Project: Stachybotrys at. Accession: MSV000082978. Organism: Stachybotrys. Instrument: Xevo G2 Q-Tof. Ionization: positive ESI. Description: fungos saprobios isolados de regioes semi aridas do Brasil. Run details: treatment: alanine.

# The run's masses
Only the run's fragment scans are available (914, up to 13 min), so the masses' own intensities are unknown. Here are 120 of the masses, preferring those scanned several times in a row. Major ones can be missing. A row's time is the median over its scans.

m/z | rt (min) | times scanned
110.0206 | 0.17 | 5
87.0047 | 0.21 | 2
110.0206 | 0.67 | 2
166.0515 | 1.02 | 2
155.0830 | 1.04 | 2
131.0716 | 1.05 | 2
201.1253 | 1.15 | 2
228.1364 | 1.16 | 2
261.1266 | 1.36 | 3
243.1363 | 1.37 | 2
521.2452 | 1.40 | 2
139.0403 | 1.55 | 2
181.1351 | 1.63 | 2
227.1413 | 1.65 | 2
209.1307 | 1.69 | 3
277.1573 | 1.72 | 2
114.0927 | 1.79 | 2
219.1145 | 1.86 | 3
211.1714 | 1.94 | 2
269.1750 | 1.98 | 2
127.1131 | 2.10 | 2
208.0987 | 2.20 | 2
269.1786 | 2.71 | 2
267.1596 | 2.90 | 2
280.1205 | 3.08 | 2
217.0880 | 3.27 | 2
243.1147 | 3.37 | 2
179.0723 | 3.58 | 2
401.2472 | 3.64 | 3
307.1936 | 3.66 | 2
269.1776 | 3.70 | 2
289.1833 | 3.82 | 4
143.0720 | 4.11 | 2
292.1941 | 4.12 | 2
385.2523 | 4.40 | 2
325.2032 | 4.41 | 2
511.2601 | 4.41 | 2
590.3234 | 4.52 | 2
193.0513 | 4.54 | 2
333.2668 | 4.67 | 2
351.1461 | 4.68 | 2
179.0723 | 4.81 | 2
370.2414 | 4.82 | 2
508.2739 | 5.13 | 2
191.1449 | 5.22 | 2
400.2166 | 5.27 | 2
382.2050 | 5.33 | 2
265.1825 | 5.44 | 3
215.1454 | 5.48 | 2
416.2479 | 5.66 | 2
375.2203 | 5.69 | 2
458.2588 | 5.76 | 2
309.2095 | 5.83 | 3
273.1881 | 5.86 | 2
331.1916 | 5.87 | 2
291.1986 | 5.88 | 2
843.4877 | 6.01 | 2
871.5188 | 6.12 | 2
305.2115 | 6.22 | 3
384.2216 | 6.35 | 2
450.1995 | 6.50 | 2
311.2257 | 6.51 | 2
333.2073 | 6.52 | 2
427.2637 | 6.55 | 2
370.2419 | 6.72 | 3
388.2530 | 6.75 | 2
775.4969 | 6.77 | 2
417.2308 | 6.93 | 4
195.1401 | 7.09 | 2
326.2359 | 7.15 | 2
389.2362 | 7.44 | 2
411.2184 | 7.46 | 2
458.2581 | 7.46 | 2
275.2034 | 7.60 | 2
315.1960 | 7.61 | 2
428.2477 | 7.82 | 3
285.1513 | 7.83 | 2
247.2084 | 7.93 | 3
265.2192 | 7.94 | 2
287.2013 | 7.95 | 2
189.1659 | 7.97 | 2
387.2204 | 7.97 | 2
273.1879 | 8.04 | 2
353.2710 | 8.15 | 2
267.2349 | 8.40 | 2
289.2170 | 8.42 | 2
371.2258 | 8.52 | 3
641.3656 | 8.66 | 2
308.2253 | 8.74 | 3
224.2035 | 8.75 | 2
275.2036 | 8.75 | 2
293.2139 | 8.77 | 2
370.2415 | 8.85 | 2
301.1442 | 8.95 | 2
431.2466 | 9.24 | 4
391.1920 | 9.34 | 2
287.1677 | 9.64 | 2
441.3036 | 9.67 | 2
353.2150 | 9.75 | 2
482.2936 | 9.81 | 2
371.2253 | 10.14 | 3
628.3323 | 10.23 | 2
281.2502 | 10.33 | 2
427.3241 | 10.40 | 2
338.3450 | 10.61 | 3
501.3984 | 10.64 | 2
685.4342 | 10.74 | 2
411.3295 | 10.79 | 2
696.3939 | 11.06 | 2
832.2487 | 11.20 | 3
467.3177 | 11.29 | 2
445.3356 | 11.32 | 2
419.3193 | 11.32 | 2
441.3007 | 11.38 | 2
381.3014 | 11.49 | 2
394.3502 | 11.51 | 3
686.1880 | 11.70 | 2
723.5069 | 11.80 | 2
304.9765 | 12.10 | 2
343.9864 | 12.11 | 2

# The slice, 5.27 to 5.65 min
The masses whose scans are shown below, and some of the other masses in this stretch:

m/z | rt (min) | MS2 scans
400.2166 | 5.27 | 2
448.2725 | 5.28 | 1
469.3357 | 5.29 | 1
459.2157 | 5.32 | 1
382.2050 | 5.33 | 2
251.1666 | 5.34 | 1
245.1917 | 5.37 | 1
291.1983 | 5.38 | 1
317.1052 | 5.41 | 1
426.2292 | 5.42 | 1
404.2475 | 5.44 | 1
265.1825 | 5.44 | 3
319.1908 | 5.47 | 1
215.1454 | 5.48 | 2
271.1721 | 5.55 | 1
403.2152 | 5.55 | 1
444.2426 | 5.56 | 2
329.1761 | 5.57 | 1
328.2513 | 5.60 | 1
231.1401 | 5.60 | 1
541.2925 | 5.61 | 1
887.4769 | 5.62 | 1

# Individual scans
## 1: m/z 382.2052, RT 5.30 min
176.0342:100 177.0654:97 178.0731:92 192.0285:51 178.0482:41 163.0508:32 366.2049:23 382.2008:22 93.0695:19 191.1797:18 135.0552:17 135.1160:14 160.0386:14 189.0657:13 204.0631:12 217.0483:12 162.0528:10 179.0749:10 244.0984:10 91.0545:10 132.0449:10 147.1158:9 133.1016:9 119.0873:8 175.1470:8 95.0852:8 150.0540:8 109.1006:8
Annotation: Best ion formula, uncertain: C23H28NO4+. Another ion of the same compound would help confirm this.

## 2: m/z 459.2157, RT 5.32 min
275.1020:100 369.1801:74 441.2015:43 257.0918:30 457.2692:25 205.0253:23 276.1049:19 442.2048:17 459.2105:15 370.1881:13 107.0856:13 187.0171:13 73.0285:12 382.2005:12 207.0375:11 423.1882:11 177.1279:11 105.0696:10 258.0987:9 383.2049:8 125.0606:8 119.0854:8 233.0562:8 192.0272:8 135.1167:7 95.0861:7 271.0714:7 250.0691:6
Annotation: Mass differences fit H2O to 441.2015, 2 H2O to 423.1882. Fragments with one fitting formula: 135.1167 C10H15+, 119.0854 C9H11+, 107.0856 C8H11+, 105.0696 C8H9+, 95.0861 C7H11+, 73.0285 C3H5O2+.

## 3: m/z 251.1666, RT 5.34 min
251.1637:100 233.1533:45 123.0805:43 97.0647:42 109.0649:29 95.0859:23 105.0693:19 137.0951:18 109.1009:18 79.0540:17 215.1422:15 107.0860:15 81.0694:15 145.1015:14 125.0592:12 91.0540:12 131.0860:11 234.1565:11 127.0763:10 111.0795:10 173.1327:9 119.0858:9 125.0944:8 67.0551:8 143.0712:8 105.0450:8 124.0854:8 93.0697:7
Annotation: Ion C15H23O3+, likely [M+H]+ of C15H22O3; structure open.
Annotated peaks: 251.1637 C15H23O3+ precursor; 233.1533 C15H21O2+ (loss of H2O); 215.1422 C15H19O+ (loss of 2 H2O); 173.1327 C13H17+ (loss of C2H6O3); 145.1015 C11H13+; 137.0951 C9H13O+; 131.0860 C10H11+; 125.0592 C7H9O2+; 123.0805 C8H11O+; 119.0858 C9H11+; 111.0795 C7H11O+; 109.1009 C8H13+; 109.0649 C7H9O+; 107.0860 C8H11+; 105.0693 C8H9+; 97.0647 C6H9O+; 95.0859 C7H11+; 93.0697 C7H9+; 91.0540 C7H7+; 81.0694 C6H9+; 79.0540 C6H7+; 67.0551 C5H7+

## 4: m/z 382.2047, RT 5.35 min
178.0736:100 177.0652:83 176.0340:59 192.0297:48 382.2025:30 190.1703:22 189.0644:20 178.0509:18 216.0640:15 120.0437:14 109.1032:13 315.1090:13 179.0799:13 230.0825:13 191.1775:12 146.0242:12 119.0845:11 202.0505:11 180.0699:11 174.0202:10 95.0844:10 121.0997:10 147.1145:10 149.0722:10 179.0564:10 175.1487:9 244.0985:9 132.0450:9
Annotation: Best ion formula, uncertain: C23H28NO4+. Another ion of the same compound would help confirm this.

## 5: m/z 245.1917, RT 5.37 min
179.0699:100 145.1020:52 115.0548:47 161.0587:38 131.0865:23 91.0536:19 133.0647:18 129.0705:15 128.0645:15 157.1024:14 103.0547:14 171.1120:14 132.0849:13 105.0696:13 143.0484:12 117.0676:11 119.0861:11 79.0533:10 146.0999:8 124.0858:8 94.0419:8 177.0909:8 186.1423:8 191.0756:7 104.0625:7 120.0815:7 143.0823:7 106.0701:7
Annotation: Best ion formula, uncertain: C17H25O+.

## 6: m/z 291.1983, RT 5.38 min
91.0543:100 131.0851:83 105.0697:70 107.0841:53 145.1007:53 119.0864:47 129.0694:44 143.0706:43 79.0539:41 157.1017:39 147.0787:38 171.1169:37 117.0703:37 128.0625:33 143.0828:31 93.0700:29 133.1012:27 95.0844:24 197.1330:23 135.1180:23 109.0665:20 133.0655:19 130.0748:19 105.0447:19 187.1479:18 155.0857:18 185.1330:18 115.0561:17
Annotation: The ion is C18H27O3+.
Annotated peaks: 197.1330 C15H17+; 187.1479 C14H19+; 185.1330 C14H17+; 171.1169 C13H15+; 157.1017 C12H13+; 155.0857 C12H11+; 145.1007 C11H13+; 143.0706 C7H11O3+; 133.1012 C10H13+; 133.0655 C9H9O+; 131.0851 C10H11+; 129.0694 C10H9+; 128.0625 C10H8+•; 119.0864 C9H11+; 117.0703 C9H9+; 105.0697 C8H9+; 95.0844 C7H11+; 93.0700 C7H9+; 91.0543 C7H7+; 79.0539 C6H7+

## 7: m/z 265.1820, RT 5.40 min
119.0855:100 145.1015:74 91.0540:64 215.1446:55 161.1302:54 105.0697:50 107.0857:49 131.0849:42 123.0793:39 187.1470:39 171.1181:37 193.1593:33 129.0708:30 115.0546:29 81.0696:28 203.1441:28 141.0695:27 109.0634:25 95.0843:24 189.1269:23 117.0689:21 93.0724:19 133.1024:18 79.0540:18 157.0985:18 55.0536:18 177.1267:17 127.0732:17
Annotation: The ion is C16H25O3+.
Annotated peaks: 193.1593 C13H21O+ (loss of C3H4O2); 189.1269 C13H17O+ (loss of C3H8O2); 187.1470 C14H19+ (loss of C2H6O3); 177.1267 C12H17O+ (loss of C4H8O2); 145.1015 C11H13+; 141.0695 C11H9+; 131.0849 C10H11+; 123.0793 C8H11O+; 119.0855 C9H11+; 117.0689 C9H9+; 115.0546 C9H7+; 107.0857 C8H11+; 105.0697 C8H9+; 95.0843 C7H11+; 91.0540 C7H7+; 81.0696 C6H9+; 79.0540 C6H7+; 55.0536 C4H7+

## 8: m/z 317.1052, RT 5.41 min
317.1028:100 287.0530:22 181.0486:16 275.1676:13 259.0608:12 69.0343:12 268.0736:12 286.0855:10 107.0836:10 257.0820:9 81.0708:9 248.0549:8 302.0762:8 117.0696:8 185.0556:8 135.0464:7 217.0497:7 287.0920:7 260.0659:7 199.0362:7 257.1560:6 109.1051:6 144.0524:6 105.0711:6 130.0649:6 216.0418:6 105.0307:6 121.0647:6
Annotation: Ion C17H17O6+, likely [M+H]+ of C17H16O6; structure open.
Annotated peaks: 317.1028 C17H17O6+ precursor; 302.0762 C16H14O6+•; 287.0920 C16H15O5+ (loss of CH2O); 287.0530 C15H11O6+ (loss of C2H6); 268.0736 C16H12O4+•; 260.0659 C14H12O5+•; 259.0608 C14H11O5+ (loss of C3H6O); 257.0820 C15H13O4+ (loss of C2H4O2); 217.0497 C12H9O4+; 216.0418 C12H8O4+•; 181.0486 C9H9O4+; 121.0647 C8H9O+; 117.0696 C9H9+; 81.0708 C6H9+; 69.0343 C4H5O+

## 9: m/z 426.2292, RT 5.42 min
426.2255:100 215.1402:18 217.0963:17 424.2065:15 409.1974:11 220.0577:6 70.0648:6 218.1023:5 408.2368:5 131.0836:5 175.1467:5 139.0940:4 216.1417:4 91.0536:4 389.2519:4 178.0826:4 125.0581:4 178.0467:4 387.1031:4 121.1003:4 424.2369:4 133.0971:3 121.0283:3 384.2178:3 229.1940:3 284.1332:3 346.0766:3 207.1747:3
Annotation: The ion is C23H33NNaO5+. Another ion of the same compound would help confirm this.

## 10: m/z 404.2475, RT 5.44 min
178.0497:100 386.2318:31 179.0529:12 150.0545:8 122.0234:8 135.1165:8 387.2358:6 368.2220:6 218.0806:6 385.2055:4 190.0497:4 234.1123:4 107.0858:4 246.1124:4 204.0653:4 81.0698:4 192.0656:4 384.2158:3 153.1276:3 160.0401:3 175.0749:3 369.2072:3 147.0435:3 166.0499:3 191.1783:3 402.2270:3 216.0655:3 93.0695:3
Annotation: [M+H]+ of C23H33NO5; a weak lead is Chartarutine A, CC(=CCc1c(O)cc2c(c1O)CNC2=O)CCC=C(C)CCC(O)C(C)(C)O or something close to it.
Chance of each structure for C23H33NO5 [M+H]+: Chartarutine A, CC(=CCc1c(O)cc2c(c1O)CNC2=O)CCC=C(C)CCC(O)C(C)(C)O 18%; CC(=CCCC1(C)Oc2c(c(O)cc3c2CNC3=O)CC1O)CCCC(C)(C)O 7%; none of these 75%
Annotated peaks: 386.2318 C23H32NO4+ (loss of H2O); 368.2220 C23H30NO3+ (loss of 2 H2O); 246.1124 C14H16NO3+; 234.1123 C13H16NO3+; 218.0806 C12H12NO3+; 190.0497 C10H8NO3+; 178.0497 C9H8NO3+; 150.0545 C8H8NO2+; 135.1165 C10H15+; 122.0234 C6H4NO2+; 107.0858 C8H11+

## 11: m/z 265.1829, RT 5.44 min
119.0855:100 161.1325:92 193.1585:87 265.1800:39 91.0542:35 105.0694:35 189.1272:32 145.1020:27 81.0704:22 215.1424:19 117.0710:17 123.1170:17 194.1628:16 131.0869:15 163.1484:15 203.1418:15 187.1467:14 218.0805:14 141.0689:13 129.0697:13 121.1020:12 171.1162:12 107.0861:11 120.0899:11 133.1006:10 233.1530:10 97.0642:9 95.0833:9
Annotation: The ion is C16H25O3+.
Annotated peaks: 265.1800 C16H25O3+ precursor; 233.1530 C15H21O2+ (loss of CH4O); 215.1424 C15H19O+; 203.1418 C14H19O+ (loss of C2H6O2); 193.1585 C13H21O+ (loss of C3H4O2); 189.1272 C13H17O+ (loss of C3H8O2); 187.1467 C14H19+ (loss of C2H6O3); 171.1162 C13H15+; 163.1484 C12H19+; 161.1325 C12H17+; 141.0689 C11H9+; 133.1006 C10H13+; 129.0697 C10H9+; 123.1170 C9H15+; 121.1020 C9H13+; 119.0855 C9H11+; 107.0861 C8H11+; 105.0694 C8H9+; 97.0642 C6H9O+; 91.0542 C7H7+; 81.0704 C6H9+

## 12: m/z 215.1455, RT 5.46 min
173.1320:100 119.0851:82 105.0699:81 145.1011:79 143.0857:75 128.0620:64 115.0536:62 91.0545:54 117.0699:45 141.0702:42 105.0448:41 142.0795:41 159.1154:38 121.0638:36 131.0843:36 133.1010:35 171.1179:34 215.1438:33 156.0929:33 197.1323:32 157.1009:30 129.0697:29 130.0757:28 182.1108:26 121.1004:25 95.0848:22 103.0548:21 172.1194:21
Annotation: The ion is C15H19O+.
Annotated peaks: 215.1438 C15H19O+ precursor; 197.1323 C15H17+ (loss of H2O); 173.1320 C13H17+ (loss of C2H2O); 159.1154 C12H15+ (loss of C3H4O); 157.1009 C12H13+ (loss of C3H6O); 156.0929 C12H12+•; 145.1011 C11H13+ (loss of C4H6O); 143.0857 C11H11+ (loss of C4H8O); 141.0702 C11H9+ (loss of C4H10O); 133.1010 C10H13+ (loss of C5H6O); 131.0843 C10H11+ (loss of C5H8O); 129.0697 C10H9+ (loss of C5H10O); 128.0620 C10H8+•; 121.1004 C9H13+ (loss of C6H6O); 121.0638 C8H9O+ (loss of C7H10); 119.0851 C9H11+ (loss of C6H8O); 117.0699 C9H9+ (loss of C6H10O); 115.0536 C9H7+; 105.0699 C8H9+; 103.0548 C8H7+; 95.0848 C7H11+; 91.0545 C7H7+

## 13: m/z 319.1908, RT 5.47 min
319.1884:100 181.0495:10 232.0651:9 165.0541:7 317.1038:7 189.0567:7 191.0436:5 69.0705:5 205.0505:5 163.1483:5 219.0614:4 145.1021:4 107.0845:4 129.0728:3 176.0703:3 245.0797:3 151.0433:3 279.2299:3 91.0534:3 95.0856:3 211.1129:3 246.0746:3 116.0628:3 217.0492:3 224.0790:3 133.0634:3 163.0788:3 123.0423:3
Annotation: Best ion formula, uncertain: C17H28NaO4+.

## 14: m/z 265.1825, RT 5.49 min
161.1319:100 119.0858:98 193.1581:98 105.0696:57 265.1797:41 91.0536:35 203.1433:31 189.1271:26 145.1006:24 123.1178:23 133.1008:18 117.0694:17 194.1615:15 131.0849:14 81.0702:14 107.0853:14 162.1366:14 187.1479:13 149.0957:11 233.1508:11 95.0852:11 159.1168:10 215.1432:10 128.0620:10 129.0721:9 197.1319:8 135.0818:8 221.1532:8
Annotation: The ion is C16H25O3+.
Annotated peaks: 265.1797 C16H25O3+ precursor; 221.1532 C14H21O2+ (loss of C2H4O); 215.1432 C15H19O+; 203.1433 C14H19O+ (loss of C2H6O2); 197.1319 C15H17+; 193.1581 C13H21O+ (loss of C3H4O2); 189.1271 C13H17O+ (loss of C3H8O2); 187.1479 C14H19+ (loss of C2H6O3); 161.1319 C12H17+; 159.1168 C12H15+; 149.0957 C10H13O+; 145.1006 C11H13+; 133.1008 C10H13+; 131.0849 C10H11+; 119.0858 C9H11+; 117.0694 C9H9+; 107.0853 C8H11+; 105.0696 C8H9+; 95.0852 C7H11+; 91.0536 C7H7+; 81.0702 C6H9+

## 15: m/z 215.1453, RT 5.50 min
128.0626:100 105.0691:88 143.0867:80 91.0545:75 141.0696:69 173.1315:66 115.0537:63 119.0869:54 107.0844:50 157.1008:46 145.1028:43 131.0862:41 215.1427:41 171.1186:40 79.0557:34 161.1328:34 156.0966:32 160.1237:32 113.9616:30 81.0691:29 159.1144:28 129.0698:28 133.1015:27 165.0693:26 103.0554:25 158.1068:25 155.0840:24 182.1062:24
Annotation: The ion is C15H19O+.
Annotated peaks: 215.1427 C15H19O+ precursor; 173.1315 C13H17+ (loss of C2H2O); 161.1328 C12H17+ (loss of C3H2O); 160.1237 C12H16+•; 157.1008 C12H13+ (loss of C3H6O); 141.0696 C11H9+ (loss of C4H10O); 133.1015 C10H13+ (loss of C5H6O); 131.0862 C10H11+ (loss of C5H8O); 129.0698 C10H9+ (loss of C5H10O); 128.0626 C10H8+•; 115.0537 C9H7+; 107.0844 C8H11+; 105.0691 C8H9+; 91.0545 C7H7+; 81.0691 C6H9+

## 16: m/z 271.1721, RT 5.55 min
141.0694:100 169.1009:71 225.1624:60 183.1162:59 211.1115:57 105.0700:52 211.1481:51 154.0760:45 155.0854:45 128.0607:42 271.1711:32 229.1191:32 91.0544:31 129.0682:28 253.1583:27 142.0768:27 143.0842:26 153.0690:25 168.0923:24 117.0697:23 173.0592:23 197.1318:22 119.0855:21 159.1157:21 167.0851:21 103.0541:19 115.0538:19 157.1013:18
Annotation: Best ion formula, uncertain: C18H23O2+.
Annotated peaks: 271.1711 C18H23O2+ precursor; 253.1583 C18H21O+ (loss of H2O); 225.1624 C17H21+ (loss of CH2O2); 211.1481 C16H19+ (loss of C2H4O2); 211.1115 C15H15O+ (loss of C3H8O); 197.1318 C15H17+ (loss of C3H6O2); 183.1162 C14H15+ (loss of C4H8O2); 173.0592 C11H9O2+ (loss of C7H14); 169.1009 C13H13+; 168.0923 C13H12+•; 167.0851 C13H11+; 159.1157 C12H15+; 157.1013 C12H13+; 155.0854 C12H11+; 153.0690 C12H9+; 143.0842 C11H11+; 142.0768 C11H10+•; 141.0694 C11H9+; 128.0607 C10H8+•; 119.0855 C9H11+; 117.0697 C9H9+; 115.0538 C9H7+; 105.0700 C8H9+; 103.0541 C8H7+; 91.0544 C7H7+

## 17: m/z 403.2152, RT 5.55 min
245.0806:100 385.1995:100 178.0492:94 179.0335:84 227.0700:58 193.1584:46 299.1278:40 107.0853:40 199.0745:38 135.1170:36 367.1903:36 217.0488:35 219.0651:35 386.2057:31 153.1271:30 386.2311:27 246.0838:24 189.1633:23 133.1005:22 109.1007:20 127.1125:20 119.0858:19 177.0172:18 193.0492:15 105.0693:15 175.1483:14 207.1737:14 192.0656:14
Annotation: Ion C23H31O6+, likely [M+H]+ of C23H30O6; structure open.
Annotated peaks: 385.1995 C23H29O5+ (loss of H2O); 367.1903 C23H27O4+ (loss of 2 H2O); 299.1278 C18H19O4+; 245.0806 C14H13O4+; 227.0700 C14H11O3+; 219.0651 C12H11O4+; 217.0488 C12H9O4+; 207.1737 C14H23O+; 199.0745 C13H11O2+; 193.1584 C13H21O+; 193.0492 C10H9O4+; 189.1633 C14H21+; 179.0335 C9H7O4+; 177.0172 C9H5O4+; 175.1483 C13H19+; 153.1271 C10H17O+; 135.1170 C10H15+; 133.1005 C10H13+; 127.1125 C8H15O+; 119.0858 C9H11+; 109.1007 C8H13+; 107.0853 C8H11+; 105.0693 C8H9+

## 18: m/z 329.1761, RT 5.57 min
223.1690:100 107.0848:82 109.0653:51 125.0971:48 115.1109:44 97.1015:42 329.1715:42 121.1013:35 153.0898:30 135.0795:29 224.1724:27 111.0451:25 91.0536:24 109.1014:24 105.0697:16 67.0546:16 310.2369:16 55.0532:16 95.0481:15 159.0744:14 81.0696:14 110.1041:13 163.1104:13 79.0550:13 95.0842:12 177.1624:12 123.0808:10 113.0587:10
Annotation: Fragments with one fitting formula: 123.0808 C8H11O+, 121.1013 C9H13+, 109.1014 C8H13+, 109.0653 C7H9O+, 107.0848 C8H11+, 105.0697 C8H9+, 97.1015 C7H13+, 91.0536 C7H7+, 81.0696 C6H9+, 79.0550 C6H7+, 67.0546 C5H7+, 55.0532 C4H7+. Possible markers: 91.0536 (benzyl or tropylium). Tentative formulas, best first: C20H25O4+, score 0.23.

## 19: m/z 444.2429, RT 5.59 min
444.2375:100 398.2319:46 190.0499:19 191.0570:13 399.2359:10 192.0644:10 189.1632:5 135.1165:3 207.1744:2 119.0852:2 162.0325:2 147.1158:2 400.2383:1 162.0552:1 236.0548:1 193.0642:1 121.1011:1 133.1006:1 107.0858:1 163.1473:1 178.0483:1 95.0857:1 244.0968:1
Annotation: [M+H]+ of C25H33NO6; a weak lead is Stachybotrin H, CC1CCC2C(C)(C)C(O)CCC2(C)C12Cc1c(O)cc3c(c1O2)CN(CC(=O)O)C3=O or something close to it.
Chance of each structure for C25H33NO6 [M+H]+: Stachybotrin H, CC1CCC2C(C)(C)C(O)CCC2(C)C12Cc1c(O)cc3c(c1O2)CN(CC(=O)O)C3=O 37%; CC1CCC2C(C)(C)C(O)CCC23Oc2c(c(O)cc4c2CN(CC(=O)O)C4=O)CC13C 11%; none of these 52%
Annotated peaks: 444.2375 C25H34NO6+ precursor; 398.2319 C24H32NO4+ (loss of CH2O2); 207.1744 C14H23O+; 192.0644 C10H10NO3+; 191.0570 C10H9NO3+•; 190.0499 C10H8NO3+; 189.1632 C14H21+; 135.1165 C10H15+

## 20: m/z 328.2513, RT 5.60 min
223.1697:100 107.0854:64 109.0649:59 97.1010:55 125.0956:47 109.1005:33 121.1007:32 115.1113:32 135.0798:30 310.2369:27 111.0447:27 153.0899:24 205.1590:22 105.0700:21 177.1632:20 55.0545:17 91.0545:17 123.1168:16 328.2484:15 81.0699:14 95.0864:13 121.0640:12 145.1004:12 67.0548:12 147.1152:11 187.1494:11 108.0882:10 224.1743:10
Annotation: The ion is C18H34NO4+.
Annotated peaks: 328.2484 C18H34NO4+ precursor; 310.2369 C18H32NO3+ (loss of H2O); 223.1697 C14H23O2+; 177.1632 C13H21+; 153.0899 C9H13O2+; 145.1004 C11H13+; 135.0798 C9H11O+; 125.0956 C8H13O+; 123.1168 C9H15+; 121.1007 C9H13+; 121.0640 C8H9O+; 115.1113 C7H15O+; 111.0447 C6H7O2+; 109.1005 C8H13+; 109.0649 C7H9O+; 107.0854 C8H11+; 105.0700 C8H9+; 97.1010 C7H13+; 95.0864 C7H11+; 91.0545 C7H7+; 81.0699 C6H9+; 67.0548 C5H7+; 55.0545 C4H7+

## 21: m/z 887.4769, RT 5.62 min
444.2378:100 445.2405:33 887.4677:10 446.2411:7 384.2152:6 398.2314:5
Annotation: Comes out with scan 19, and the two masses fit one molecule, C25H33NO6, as [M+H]+ there and [2M+H]+ here. The ion is then C50H67N2O12+.
Annotated peaks: 887.4677 C50H67N2O12+ precursor; 444.2378 C25H34NO6+; 398.2314 C24H32NO4+; 384.2152 C23H30NO4+

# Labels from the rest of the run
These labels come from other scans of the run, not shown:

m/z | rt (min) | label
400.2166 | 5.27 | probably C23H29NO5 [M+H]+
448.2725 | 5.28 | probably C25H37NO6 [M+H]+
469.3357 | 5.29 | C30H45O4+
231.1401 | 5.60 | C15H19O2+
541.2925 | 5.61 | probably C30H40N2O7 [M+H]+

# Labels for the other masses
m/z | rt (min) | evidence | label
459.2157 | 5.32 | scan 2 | unlabelled
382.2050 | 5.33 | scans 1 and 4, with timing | probably [M+H-H2O]+ of the molecule that gives 400.2166 (C23H29NO5)
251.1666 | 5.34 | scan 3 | probably C15H22O3 [M+H]+
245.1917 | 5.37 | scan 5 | tentatively C17H25O+
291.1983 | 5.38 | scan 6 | C18H27O3+
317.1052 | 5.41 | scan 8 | probably C17H16O6 [M+H]+
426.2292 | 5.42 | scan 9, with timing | probably [M+Na]+ of the molecule that gives 404.2475 (tentatively Chartarutine A or an isomer)
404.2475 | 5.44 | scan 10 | tentatively Chartarutine A or an isomer, C23H33NO5 [M+H]+
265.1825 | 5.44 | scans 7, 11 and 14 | C16H25O3+
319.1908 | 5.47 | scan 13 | tentatively C17H28NaO4+
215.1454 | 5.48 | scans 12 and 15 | C15H19O+
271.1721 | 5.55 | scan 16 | tentatively C18H23O2+
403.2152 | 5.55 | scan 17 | probably C23H30O6 [M+H]+
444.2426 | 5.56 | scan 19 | tentatively Stachybotrin H or an isomer, C25H33NO6 [M+H]+
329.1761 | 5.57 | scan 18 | unlabelled
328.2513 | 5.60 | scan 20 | C18H34NO4+
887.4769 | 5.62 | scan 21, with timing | probably [2M+H]+ of the molecule that gives 444.2426 (tentatively Stachybotrin H or an isomer)

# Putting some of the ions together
- At 5.27 min, 2 masses probably come from one molecule, C23H29NO5: 400.2166 [M+H]+ and 382.2050 [M+H-H2O]+.
- At 5.44 min, 2 masses probably come from one molecule, tentatively Chartarutine A or an isomer (C23H33NO5): 404.2475 [M+H]+ and 426.2292 [M+Na]+.
- At 5.56 min, 2 masses probably come from one molecule, tentatively Stachybotrin H or an isomer (C25H33NO6): 444.2426 [M+H]+ and 887.4769 [2M+H]+.